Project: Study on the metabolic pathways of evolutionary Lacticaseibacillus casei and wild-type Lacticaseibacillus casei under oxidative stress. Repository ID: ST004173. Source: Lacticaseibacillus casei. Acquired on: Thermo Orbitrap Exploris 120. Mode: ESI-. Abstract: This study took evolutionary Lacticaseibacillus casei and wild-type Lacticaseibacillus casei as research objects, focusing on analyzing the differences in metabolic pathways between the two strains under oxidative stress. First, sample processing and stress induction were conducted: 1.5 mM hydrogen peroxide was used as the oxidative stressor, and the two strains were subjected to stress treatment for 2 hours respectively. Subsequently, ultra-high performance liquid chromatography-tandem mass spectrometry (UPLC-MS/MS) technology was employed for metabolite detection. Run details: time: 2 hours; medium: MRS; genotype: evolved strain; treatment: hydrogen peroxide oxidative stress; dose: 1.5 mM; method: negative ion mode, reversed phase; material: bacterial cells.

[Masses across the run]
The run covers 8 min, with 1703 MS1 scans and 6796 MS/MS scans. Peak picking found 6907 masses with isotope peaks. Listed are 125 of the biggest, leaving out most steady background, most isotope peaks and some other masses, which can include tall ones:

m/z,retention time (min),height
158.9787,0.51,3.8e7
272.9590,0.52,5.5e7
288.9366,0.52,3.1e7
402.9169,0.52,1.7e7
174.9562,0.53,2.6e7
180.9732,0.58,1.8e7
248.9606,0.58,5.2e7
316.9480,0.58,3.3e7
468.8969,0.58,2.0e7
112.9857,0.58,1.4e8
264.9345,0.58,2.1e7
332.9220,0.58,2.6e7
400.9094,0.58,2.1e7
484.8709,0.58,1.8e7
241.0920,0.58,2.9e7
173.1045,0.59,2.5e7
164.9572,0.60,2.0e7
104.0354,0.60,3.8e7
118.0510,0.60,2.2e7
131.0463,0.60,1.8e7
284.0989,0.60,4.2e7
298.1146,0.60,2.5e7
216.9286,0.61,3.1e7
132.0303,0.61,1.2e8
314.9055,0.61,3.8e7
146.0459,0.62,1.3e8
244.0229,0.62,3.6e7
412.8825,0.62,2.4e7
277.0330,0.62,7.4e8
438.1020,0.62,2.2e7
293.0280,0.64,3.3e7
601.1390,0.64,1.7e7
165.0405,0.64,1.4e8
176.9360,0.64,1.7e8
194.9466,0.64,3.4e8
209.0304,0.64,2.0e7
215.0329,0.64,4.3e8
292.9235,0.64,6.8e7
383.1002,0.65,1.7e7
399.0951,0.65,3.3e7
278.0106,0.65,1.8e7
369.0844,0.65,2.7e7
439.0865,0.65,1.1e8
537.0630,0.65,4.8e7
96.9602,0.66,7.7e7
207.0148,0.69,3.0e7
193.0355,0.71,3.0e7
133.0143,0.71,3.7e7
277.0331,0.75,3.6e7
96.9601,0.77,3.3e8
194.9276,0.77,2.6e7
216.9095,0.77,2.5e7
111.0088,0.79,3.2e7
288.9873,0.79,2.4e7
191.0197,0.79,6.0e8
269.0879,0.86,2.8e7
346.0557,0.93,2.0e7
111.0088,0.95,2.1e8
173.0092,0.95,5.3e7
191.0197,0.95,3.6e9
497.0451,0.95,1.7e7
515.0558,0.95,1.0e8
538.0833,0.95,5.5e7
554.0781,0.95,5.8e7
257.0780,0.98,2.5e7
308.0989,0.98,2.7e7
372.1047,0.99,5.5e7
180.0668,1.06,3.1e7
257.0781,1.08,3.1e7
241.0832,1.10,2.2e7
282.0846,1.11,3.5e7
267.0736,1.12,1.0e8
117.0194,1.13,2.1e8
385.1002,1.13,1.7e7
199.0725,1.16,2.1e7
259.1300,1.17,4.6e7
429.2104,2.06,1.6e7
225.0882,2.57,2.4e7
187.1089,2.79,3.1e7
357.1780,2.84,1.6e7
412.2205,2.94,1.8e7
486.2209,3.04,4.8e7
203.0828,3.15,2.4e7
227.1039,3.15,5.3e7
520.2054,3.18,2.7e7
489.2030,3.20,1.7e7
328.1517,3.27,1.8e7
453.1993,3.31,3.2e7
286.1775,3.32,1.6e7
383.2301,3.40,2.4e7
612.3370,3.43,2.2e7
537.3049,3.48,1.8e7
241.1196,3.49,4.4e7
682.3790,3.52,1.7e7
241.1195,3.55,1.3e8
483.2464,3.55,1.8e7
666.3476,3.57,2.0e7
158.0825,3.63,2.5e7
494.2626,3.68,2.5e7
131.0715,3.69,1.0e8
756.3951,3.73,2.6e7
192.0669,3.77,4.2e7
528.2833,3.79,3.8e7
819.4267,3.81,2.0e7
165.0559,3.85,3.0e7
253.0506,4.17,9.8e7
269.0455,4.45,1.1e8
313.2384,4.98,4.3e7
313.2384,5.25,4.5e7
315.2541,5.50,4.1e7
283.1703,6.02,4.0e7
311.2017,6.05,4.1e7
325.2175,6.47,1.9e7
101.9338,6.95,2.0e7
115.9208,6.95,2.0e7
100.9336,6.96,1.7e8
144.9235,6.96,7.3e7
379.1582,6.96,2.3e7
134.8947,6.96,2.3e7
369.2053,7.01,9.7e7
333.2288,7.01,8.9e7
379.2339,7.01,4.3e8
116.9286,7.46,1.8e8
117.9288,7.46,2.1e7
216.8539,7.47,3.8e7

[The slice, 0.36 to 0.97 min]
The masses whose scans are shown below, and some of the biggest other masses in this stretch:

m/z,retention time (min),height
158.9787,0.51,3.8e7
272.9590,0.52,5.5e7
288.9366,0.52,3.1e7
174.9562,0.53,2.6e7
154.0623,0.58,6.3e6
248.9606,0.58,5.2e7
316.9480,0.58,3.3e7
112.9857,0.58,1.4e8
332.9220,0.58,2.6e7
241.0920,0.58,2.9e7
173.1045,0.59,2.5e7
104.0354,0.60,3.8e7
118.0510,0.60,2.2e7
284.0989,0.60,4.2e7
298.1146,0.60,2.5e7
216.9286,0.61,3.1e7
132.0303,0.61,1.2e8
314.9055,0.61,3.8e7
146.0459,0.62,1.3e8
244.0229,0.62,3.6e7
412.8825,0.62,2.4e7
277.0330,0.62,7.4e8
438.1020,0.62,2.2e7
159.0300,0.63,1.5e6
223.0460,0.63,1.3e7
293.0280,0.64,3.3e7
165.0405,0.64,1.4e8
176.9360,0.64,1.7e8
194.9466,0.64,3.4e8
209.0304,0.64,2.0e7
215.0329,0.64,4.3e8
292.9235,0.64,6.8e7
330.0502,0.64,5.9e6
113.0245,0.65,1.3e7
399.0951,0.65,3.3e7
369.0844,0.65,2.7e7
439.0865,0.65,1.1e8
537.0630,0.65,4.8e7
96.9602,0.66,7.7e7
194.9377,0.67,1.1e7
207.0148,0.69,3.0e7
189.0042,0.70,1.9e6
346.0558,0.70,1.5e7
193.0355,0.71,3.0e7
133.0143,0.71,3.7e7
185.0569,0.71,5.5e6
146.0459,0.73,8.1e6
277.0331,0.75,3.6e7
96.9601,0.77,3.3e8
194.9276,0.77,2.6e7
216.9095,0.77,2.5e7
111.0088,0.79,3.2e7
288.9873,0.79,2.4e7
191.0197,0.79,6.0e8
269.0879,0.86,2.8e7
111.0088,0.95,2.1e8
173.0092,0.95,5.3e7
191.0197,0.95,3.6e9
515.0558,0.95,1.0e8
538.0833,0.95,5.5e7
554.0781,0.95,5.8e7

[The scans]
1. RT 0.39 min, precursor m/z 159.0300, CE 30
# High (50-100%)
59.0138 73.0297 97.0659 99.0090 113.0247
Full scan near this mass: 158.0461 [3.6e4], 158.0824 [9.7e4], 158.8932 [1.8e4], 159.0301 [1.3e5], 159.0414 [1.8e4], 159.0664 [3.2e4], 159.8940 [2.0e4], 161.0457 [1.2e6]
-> Ion formula C6H7O5-; adduct and structure open. (p = 1.00).
Peak formulas, by exact mass: 59.0138 C2H3O2- | 73.0297 C3H5O2- | 99.0090 C4H3O3- | 113.0247 C5H5O3-

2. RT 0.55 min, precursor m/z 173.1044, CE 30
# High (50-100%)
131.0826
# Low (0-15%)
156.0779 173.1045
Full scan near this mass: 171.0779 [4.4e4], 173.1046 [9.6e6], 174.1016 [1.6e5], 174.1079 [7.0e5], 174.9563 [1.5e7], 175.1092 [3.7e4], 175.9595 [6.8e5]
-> C6H14N4O2, seen as [M-H]-; assigned to Arginine, NC(N)=NCCCC(N)C(=O)O. (p = 0.92). Class: Carboxylic acids and derivatives.
Peak formulas, by exact mass: 131.0826 C5H11N2O2- | 156.0779 C6H10N3O2- | 173.1045 C6H13N4O2- (precursor)
Ranked candidates for C6H14N4O2 [M-H]-: Arginine, NC(N)=NCCCC(N)C(=O)O, p=0.92 | none of these, p=0.08

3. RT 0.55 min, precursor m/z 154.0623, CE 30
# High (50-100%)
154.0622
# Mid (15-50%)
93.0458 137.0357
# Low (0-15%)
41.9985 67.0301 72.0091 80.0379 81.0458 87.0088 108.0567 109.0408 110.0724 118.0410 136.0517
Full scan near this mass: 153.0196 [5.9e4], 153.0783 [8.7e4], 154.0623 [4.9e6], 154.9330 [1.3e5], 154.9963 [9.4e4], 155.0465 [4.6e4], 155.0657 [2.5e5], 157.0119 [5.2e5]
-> Level 2: histidine | C6H9N3O2 | [M-H]- | NC(Cc1cnc[nH]1)C(=O)O. Compound class: Organic acids and derivatives / Carboxylic acids and derivatives.
Peak formulas, by exact mass: 41.9985 CNO- | 67.0301 C3H3N2- | 72.0091 C2H2NO2- | 81.0458 C4H5N2- | 93.0458 C5H5N2- | 108.0567 C5H6N3- | 109.0408 C5H5N2O- | 110.0724 C5H8N3- | 136.0517 C6H6N3O- | 137.0357 C6H5N2O2- | 154.0622 C6H8N3O2- (precursor)

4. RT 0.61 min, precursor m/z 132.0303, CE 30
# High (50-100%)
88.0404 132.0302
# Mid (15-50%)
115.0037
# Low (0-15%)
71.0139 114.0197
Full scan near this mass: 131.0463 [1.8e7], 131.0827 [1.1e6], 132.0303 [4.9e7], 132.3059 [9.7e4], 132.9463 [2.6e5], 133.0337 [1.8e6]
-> Ion formula C4H6NO4-; adduct and structure open. (p = 1.00). Class: Carboxylic acids and derivatives.
Peak formulas, by exact mass: 71.0139 C3H3O2- | 88.0404 C3H6NO2- | 114.0197 C4H4NO3- | 115.0037 C4H3O4- | 132.0302 C4H6NO4- (precursor)

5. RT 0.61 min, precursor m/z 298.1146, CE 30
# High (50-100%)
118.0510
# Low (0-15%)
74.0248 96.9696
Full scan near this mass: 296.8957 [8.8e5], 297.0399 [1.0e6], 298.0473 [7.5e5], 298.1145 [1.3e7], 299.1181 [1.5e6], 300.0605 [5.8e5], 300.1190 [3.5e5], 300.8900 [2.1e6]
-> Ion formula C10H20NO9-; adduct and structure open. (p = 0.99).
Peak formulas, by exact mass: 74.0248 C2H4NO2- | 118.0510 C4H8NO3-

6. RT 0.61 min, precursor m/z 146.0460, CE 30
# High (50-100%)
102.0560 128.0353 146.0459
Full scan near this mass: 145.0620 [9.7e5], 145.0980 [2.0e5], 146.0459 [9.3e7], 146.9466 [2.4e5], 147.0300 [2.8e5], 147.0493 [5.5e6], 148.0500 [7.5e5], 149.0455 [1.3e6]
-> C5H9NO4, seen as [M-H]-; assigned to glutamic acid, NC(CCC(=O)O)C(=O)O. (p = 0.96). Class: Carboxylic acids and derivatives.
Peak formulas, by exact mass: 102.0560 C4H8NO2- | 128.0353 C5H6NO3- | 146.0459 C5H8NO4- (precursor)
Ranked candidates for C5H9NO4 [M-H]-: glutamic acid, NC(CCC(=O)O)C(=O)O, p=0.96 | none of these, p=0.04

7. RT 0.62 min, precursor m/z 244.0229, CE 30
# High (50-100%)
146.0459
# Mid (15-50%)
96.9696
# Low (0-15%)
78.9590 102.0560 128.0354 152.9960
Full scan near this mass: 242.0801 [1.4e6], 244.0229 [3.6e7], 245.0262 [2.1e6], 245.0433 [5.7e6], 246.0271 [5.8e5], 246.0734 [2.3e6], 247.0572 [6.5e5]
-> Tentative composition C5H11NO8P-. (p = 0.72). Class: Carboxylic acids and derivatives.
Peak formulas, by exact mass: 96.9696 H2O4P- | 102.0560 C4H8NO2- | 128.0354 C5H6NO3- | 146.0459 C5H8NO4-

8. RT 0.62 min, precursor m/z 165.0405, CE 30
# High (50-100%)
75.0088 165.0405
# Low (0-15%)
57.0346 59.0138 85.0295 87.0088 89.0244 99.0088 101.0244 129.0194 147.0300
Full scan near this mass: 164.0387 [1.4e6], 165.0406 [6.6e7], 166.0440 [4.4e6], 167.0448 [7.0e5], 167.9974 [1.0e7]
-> Ion formula C5H9O6-; adduct and structure open. (p = 1.00). Class: Organooxygen compounds.
Peak formulas, by exact mass: 57.0346 C3H5O- | 59.0138 C2H3O2- | 75.0088 C2H3O3- | 85.0295 C4H5O2- | 87.0088 C3H3O3- | 89.0244 C3H5O3- | 99.0088 C4H3O3- | 129.0194 C5H5O4- | 147.0300 C5H7O5- | 165.0405 C5H9O6- (precursor)

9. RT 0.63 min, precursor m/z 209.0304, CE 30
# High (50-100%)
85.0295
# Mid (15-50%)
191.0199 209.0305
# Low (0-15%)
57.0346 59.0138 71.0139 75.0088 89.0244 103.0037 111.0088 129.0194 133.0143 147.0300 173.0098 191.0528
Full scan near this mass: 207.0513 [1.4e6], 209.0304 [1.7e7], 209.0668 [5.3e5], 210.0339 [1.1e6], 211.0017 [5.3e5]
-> Level 2: Mucic acid | C6H10O8 | [M-H]- | O=C(O)C(O)C(O)C(O)C(O)C(=O)O.
Peak formulas, by exact mass: 57.0346 C3H5O- | 59.0138 C2H3O2- acetate or sugar cross-ring ion | 71.0139 C3H3O2- | 75.0088 C2H3O3- | 85.0295 C4H5O2- | 89.0244 C3H5O3- | 103.0037 C3H3O4- | 129.0194 C5H5O4- | 133.0143 C4H5O5- | 147.0300 C5H7O5- | 191.0199 C6H7O7- | 209.0305 C6H9O8- (precursor)

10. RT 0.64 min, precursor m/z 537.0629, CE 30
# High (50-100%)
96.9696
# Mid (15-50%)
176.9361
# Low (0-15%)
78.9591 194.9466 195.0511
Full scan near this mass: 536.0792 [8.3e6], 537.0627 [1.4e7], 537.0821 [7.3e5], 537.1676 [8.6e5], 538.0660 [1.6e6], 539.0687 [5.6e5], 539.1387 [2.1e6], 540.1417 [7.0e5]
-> Likely inorganic or metal-containing ion. (p = 0.80)

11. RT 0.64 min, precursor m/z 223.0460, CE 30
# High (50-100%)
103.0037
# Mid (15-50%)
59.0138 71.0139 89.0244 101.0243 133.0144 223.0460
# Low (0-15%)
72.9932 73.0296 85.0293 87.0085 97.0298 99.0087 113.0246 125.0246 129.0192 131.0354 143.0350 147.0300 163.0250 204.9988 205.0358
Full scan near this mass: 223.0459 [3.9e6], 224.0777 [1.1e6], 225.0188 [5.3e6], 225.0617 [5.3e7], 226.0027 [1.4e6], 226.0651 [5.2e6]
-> Ion formula C7H11O8-; adduct and structure open. (p = 1.00).
Peak formulas, by exact mass: 59.0138 C2H3O2- | 71.0139 C3H3O2- | 72.9932 C2HO3- | 73.0296 C3H5O2- | 85.0293 C4H5O2- | 89.0244 C3H5O3- | 97.0298 C5H5O2- | 99.0087 C4H3O3- | 101.0243 C4H5O3- | 103.0037 C3H3O4- | 113.0246 C5H5O3- | 125.0246 C6H5O3- | 129.0192 C5H5O4- | 131.0354 C5H7O4- | 133.0144 C4H5O5- | 143.0350 C6H7O4- | 147.0300 C5H7O5- | 163.0250 C5H7O6- | 205.0358 C7H9O7- | 223.0460 C7H11O8- (precursor)

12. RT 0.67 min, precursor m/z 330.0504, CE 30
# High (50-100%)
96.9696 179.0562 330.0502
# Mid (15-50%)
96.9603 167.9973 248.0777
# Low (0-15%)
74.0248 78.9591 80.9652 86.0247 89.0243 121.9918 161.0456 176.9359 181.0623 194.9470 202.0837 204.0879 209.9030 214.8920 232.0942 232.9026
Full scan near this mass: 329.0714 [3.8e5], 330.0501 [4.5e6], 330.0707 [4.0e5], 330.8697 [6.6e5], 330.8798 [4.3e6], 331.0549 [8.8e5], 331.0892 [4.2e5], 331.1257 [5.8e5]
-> Mass differences fit C6H10O5 to 167.9973. By mass alone: 161.0456 C6H9O5-, 86.0247 C3H4NO2-. Ranked ion formulas (unconfirmed): C11H13N3O7P- 0.11.

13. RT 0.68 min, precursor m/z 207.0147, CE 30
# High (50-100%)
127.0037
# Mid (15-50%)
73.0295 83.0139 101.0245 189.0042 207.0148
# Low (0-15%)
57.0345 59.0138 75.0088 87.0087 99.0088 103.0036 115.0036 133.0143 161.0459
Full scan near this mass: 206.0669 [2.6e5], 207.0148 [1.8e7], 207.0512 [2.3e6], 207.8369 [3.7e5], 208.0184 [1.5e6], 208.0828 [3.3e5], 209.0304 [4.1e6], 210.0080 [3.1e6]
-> [M-H]- of C6H8O8; best candidate, uncertain: Hydroxycitric acid, O=C(O)CC(O)(C(=O)O)C(O)C(=O)O. (p = 0.52). Class: Carboxylic acids and derivatives.
Peak formulas, by exact mass: 57.0345 C3H5O- | 73.0295 C3H5O2- | 83.0139 C4H3O2- | 87.0087 C3H3O3- | 99.0088 C4H3O3- | 101.0245 C4H5O3- | 103.0036 C3H3O4- | 127.0037 C5H3O4- | 133.0143 C4H5O5- | 189.0042 C6H5O7- | 207.0148 C6H7O8- (precursor)
Ranked candidates for C6H8O8 [M-H]-: Hydroxycitric acid, O=C(O)CC(O)(C(=O)O)C(O)C(=O)O, p=0.52 | 2,3-dihydroxypropane-1,1,3-tricarboxylic acid, O=C(O)C(O)C(O)C(C(=O)O)C(=O)O, p=0.04 | 1,3-dihydroxypropane-1,2,3-tricarboxylic acid, O=C(O)C(O)C(C(=O)O)C(O)C(=O)O, p=0.04 | O=C(O)C(O)C(O)C1(O)OC1C(=O)O, p=0.04 | none of these, p=0.36

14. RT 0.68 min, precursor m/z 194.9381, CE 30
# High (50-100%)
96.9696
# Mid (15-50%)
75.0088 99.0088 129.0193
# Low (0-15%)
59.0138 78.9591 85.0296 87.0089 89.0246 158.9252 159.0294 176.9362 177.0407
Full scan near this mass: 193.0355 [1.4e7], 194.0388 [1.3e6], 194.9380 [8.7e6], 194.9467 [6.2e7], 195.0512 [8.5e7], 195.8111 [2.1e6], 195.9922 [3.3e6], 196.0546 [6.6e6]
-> Reads as salt cluster ion (H4O8SP-). (p = 0.96) The spectrum may be mixed.

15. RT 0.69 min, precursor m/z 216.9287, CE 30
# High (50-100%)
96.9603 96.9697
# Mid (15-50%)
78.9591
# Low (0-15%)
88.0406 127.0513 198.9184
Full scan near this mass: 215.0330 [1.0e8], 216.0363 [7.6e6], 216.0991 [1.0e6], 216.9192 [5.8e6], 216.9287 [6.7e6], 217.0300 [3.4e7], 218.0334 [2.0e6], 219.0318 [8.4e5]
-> Likely inorganic or metal-containing ion. (p = 0.80) The spectrum may be mixed.

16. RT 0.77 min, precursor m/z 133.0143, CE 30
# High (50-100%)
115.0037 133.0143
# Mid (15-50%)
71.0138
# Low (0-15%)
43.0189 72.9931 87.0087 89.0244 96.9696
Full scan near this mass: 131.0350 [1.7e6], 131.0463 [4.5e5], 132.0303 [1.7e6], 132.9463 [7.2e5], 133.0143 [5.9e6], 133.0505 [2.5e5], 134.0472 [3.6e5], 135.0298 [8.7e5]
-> Level 2: Malic acid | C4H6O5 | [M-H]- | C(O)(CC(=O)O)C(=O)O. Class: Organic acids and derivatives / Hydroxy acids and derivatives.
Peak formulas, by exact mass: 43.0189 C2H3O- | 71.0138 C3H3O2- | 72.9931 C2HO3- | 87.0087 C3H3O3- | 89.0244 C3H5O3- | 115.0037 C4H3O4- | 133.0143 C4H5O5- (precursor)

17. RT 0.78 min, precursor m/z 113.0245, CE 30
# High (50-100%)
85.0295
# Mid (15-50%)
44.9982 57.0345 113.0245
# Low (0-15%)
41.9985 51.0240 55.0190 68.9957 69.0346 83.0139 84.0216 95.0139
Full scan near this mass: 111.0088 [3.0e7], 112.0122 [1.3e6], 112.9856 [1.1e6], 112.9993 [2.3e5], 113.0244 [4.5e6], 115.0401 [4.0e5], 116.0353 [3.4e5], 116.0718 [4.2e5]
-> Elutes with scan 11, which has this ion among its fragments, so it may be a piece formed before the scan. From this scan alone: Ion formula C5H5O3-; adduct and structure open. (p = 1.00).
Peak formulas, by exact mass: 44.9982 CHO2- | 55.0190 C3H3O- | 57.0345 C3H5O- | 69.0346 C4H5O- | 85.0295 C4H5O2- | 95.0139 C5H3O2- | 113.0245 C5H5O3- (precursor)

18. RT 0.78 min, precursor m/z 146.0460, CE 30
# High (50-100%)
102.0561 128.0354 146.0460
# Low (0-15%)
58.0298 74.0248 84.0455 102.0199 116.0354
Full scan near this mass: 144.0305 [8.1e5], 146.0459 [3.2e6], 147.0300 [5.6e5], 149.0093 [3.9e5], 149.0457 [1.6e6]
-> C5H9NO4, seen as [M-H]-; assigned to glutamic acid, NC(CCC(=O)O)C(=O)O. (p = 0.94).
Peak formulas, by exact mass: 74.0248 C2H4NO2- glycinate | 102.0199 C3H4NO3- | 102.0561 C4H8NO2- | 116.0354 C4H6NO3- | 128.0354 C5H6NO3- | 146.0460 C5H8NO4- (precursor)
Ranked candidates for C5H9NO4 [M-H]-: glutamic acid, NC(CCC(=O)O)C(=O)O, p=0.94 | none of these, p=0.06

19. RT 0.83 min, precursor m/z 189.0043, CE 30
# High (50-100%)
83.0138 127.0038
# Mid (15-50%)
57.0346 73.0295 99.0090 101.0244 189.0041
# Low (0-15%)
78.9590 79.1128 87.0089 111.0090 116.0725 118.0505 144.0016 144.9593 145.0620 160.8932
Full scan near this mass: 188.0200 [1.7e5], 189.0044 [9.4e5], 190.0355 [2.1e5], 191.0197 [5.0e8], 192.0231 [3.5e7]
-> Appears at about the same time as scan 13, and together they fit one molecule, C6H8O8, as [M-H]- there and [M-H-H2O]- here. That would make the ion C6H5O7-.
Peak formulas, by exact mass: 57.0346 C3H5O- | 73.0295 C3H5O2- | 83.0138 C4H3O2- | 87.0089 C3H3O3- | 99.0090 C4H3O3- | 101.0244 C4H5O3- | 111.0090 C5H3O3- | 127.0038 C5H3O4- | 189.0041 C6H5O7- (precursor)

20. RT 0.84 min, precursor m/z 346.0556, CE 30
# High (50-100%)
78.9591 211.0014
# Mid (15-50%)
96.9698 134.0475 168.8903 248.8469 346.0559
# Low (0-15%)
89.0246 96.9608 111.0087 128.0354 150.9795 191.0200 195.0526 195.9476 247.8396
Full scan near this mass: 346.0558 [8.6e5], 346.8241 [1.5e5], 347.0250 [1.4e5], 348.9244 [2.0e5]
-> Ion formula C10H13N5O7P-; adduct and structure open. (p = 0.97). Class: Purine nucleotides.
Peak formulas, by exact mass: 78.9591 O3P- | 89.0246 C3H5O3- | 96.9698 H2O4P- | 134.0475 C5H4N5- | 211.0014 C5H8O7P- | 346.0559 C10H13N5O7P- (precursor)

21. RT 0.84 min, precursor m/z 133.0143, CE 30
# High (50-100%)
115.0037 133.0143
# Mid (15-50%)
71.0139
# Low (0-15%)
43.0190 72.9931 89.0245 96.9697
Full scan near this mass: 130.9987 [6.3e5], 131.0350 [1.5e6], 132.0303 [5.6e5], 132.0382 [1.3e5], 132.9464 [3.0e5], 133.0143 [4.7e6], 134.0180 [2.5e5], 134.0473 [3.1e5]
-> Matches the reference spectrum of Malic acid. Formula C4H6O5, ion [M-H]-, structure O=C(O)CC(O)C(=O)O. Class: Organic acids and derivatives / Hydroxy acids and derivatives.
Peak formulas, by exact mass: 43.0190 C2H3O- | 71.0139 C3H3O2- | 72.9931 C2HO3- | 89.0245 C3H5O3- | 115.0037 C4H3O4- | 133.0143 C4H5O5- (precursor)

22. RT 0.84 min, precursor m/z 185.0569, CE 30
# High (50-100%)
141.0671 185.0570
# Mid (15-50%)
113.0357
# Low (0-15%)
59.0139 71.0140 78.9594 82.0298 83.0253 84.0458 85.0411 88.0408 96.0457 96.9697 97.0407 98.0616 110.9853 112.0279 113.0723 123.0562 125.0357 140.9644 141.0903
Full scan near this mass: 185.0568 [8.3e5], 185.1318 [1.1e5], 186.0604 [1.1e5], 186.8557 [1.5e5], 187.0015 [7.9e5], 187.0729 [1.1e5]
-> Ion formula C7H9N2O4-; adduct and structure open. (p = 1.00).
Peak formulas, by exact mass: 59.0139 C2H3O2- | 71.0140 C3H3O2- | 82.0298 C4H4NO- | 83.0253 C3H3N2O- | 85.0411 C3H5N2O- | 113.0357 C4H5N2O2- | 125.0357 C5H5N2O2- | 141.0671 C6H9N2O2- | 185.0570 C7H9N2O4- (precursor)

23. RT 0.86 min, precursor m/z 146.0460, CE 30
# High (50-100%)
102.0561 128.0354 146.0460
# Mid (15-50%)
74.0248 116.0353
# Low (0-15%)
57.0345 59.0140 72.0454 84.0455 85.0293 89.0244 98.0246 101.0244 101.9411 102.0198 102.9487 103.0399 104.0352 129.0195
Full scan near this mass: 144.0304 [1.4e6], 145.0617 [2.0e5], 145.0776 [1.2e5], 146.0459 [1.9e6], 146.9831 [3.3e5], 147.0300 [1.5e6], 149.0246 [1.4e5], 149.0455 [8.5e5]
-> Formula C5H9NO4, ion [M-H]-. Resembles glutamic acid (NC(CCC(=O)O)C(=O)O) but not peak for peak; possibly an isomer. (Organic acids and derivatives > Carboxylic acids and derivatives).
Peak formulas, by exact mass: 74.0248 C2H4NO2- | 85.0293 C4H5O2- | 102.0561 C4H8NO2- | 128.0354 C5H6NO3- | 146.0460 C5H8NO4- (precursor)

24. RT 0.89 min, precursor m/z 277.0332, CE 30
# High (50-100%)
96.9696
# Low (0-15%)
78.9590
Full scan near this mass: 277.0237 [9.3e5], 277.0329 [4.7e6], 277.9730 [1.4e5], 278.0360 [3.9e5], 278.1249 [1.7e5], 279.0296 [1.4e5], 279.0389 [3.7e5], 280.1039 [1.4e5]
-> Ion formula C6H14O10P-; adduct and structure open. (p = 0.96). Class: Organic phosphoric acids and derivatives.
Peak formulas, by exact mass: 78.9590 O3P- | 96.9696 H2O4P-

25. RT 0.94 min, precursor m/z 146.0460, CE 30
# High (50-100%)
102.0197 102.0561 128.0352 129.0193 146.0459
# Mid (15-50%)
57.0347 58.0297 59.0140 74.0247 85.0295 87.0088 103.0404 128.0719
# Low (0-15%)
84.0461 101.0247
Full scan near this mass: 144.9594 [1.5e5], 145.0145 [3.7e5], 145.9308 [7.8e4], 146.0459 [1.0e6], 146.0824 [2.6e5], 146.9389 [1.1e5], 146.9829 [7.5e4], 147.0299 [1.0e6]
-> Likely formula C5H9NO4 ([M-H]-, ion C5H8NO4-). (p = 0.96). Class: Carboxylic acids and derivatives.
Peak formulas, by exact mass: 57.0347 C3H5O- | 58.0297 C2H4NO- | 59.0140 C2H3O2- | 74.0247 C2H4NO2- | 84.0461 C4H6NO- | 85.0295 C4H5O2- | 87.0088 C3H3O3- | 101.0247 C4H5O3- | 102.0197 C3H4NO3- | 102.0561 C4H8NO2- | 103.0404 C4H7O3- | 128.0352 C5H6NO3- | 129.0193 C5H5O4- | 146.0459 C5H8NO4- (precursor)

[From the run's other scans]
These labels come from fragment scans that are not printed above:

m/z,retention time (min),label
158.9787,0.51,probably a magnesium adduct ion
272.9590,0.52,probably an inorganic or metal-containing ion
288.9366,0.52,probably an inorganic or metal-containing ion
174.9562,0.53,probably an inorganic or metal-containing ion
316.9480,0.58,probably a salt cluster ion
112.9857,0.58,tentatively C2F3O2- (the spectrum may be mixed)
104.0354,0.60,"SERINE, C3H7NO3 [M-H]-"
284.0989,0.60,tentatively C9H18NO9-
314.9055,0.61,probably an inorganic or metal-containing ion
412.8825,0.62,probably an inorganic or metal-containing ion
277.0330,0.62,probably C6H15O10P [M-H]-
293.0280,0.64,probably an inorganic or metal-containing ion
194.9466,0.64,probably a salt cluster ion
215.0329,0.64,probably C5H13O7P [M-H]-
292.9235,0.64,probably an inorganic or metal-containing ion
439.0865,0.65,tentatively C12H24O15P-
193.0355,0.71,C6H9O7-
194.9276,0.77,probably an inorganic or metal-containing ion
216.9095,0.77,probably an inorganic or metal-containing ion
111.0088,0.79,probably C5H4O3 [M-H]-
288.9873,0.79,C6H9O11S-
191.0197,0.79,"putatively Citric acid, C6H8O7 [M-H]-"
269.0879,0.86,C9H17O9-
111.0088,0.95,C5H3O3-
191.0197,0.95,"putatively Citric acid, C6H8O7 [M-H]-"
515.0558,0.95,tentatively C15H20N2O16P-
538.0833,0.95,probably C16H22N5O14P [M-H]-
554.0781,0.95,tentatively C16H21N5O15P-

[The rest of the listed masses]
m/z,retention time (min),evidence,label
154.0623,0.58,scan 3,"putatively histidine, C6H9N3O2 [M-H]-"
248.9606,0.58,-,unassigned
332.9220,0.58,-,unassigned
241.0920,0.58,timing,probably [M-H+HCOONa]- of the molecule that gives 173.1045 (Arginine)
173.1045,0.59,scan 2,"Arginine, C6H14N4O2 [M-H]-"
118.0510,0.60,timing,probably an in-source fragment of the molecule that gives 298.1146 (C10H20NO9-)
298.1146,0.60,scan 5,C10H20NO9-
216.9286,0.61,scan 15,probably an inorganic or metal-containing ion
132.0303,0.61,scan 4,C4H6NO4-
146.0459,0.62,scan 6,"glutamic acid, C5H9NO4 [M-H]-"
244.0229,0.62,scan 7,tentatively C5H11NO8P-
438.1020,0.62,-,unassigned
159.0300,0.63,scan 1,C6H7O5-
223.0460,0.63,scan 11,C7H11O8-
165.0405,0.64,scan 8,C5H9O6-
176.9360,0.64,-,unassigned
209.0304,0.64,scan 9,"putatively Mucic acid, C6H10O8 [M-H]-"
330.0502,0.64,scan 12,unassigned
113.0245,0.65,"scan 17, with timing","C5H5O3-, probably an in-source fragment of the molecule that gives 223.0460 (C7H11O8-)"
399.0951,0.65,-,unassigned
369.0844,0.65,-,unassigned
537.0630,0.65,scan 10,probably an inorganic or metal-containing ion
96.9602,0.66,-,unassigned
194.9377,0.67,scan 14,probably a salt cluster ion
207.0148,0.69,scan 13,"tentatively Hydroxycitric acid, C6H8O8 [M-H]-"
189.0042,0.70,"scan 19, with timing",probably [M-H-H2O]- of the molecule that gives 207.0148 (tentatively Hydroxycitric acid)
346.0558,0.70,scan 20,C10H13N5O7P-
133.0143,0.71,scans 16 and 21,"putatively Malic acid, C4H6O5 [M-H]-"
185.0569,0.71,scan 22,C7H9N2O4-
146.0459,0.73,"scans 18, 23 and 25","glutamic acid, C5H9NO4 [M-H]-"
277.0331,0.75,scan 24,C6H14O10P-
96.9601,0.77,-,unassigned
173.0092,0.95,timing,probably [M-H-H2O]- of the molecule that gives 191.0197 (putatively Citric acid)

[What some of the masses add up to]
- At 0.59 min, 2 masses probably come from one molecule, Arginine (C6H14N4O2): 173.1045 [M-H]- and 241.0920 [M-H+HCOONa]-.
- At 0.69 min, 2 masses probably come from one molecule, tentatively Hydroxycitric acid (C6H8O8): 207.0148 [M-H]- and 189.0042 [M-H-H2O]-.
- At 0.95 min, 2 masses probably come from one molecule, putatively Citric acid (C6H8O7): 191.0197 [M-H]- and 173.0092 [M-H-H2O]-.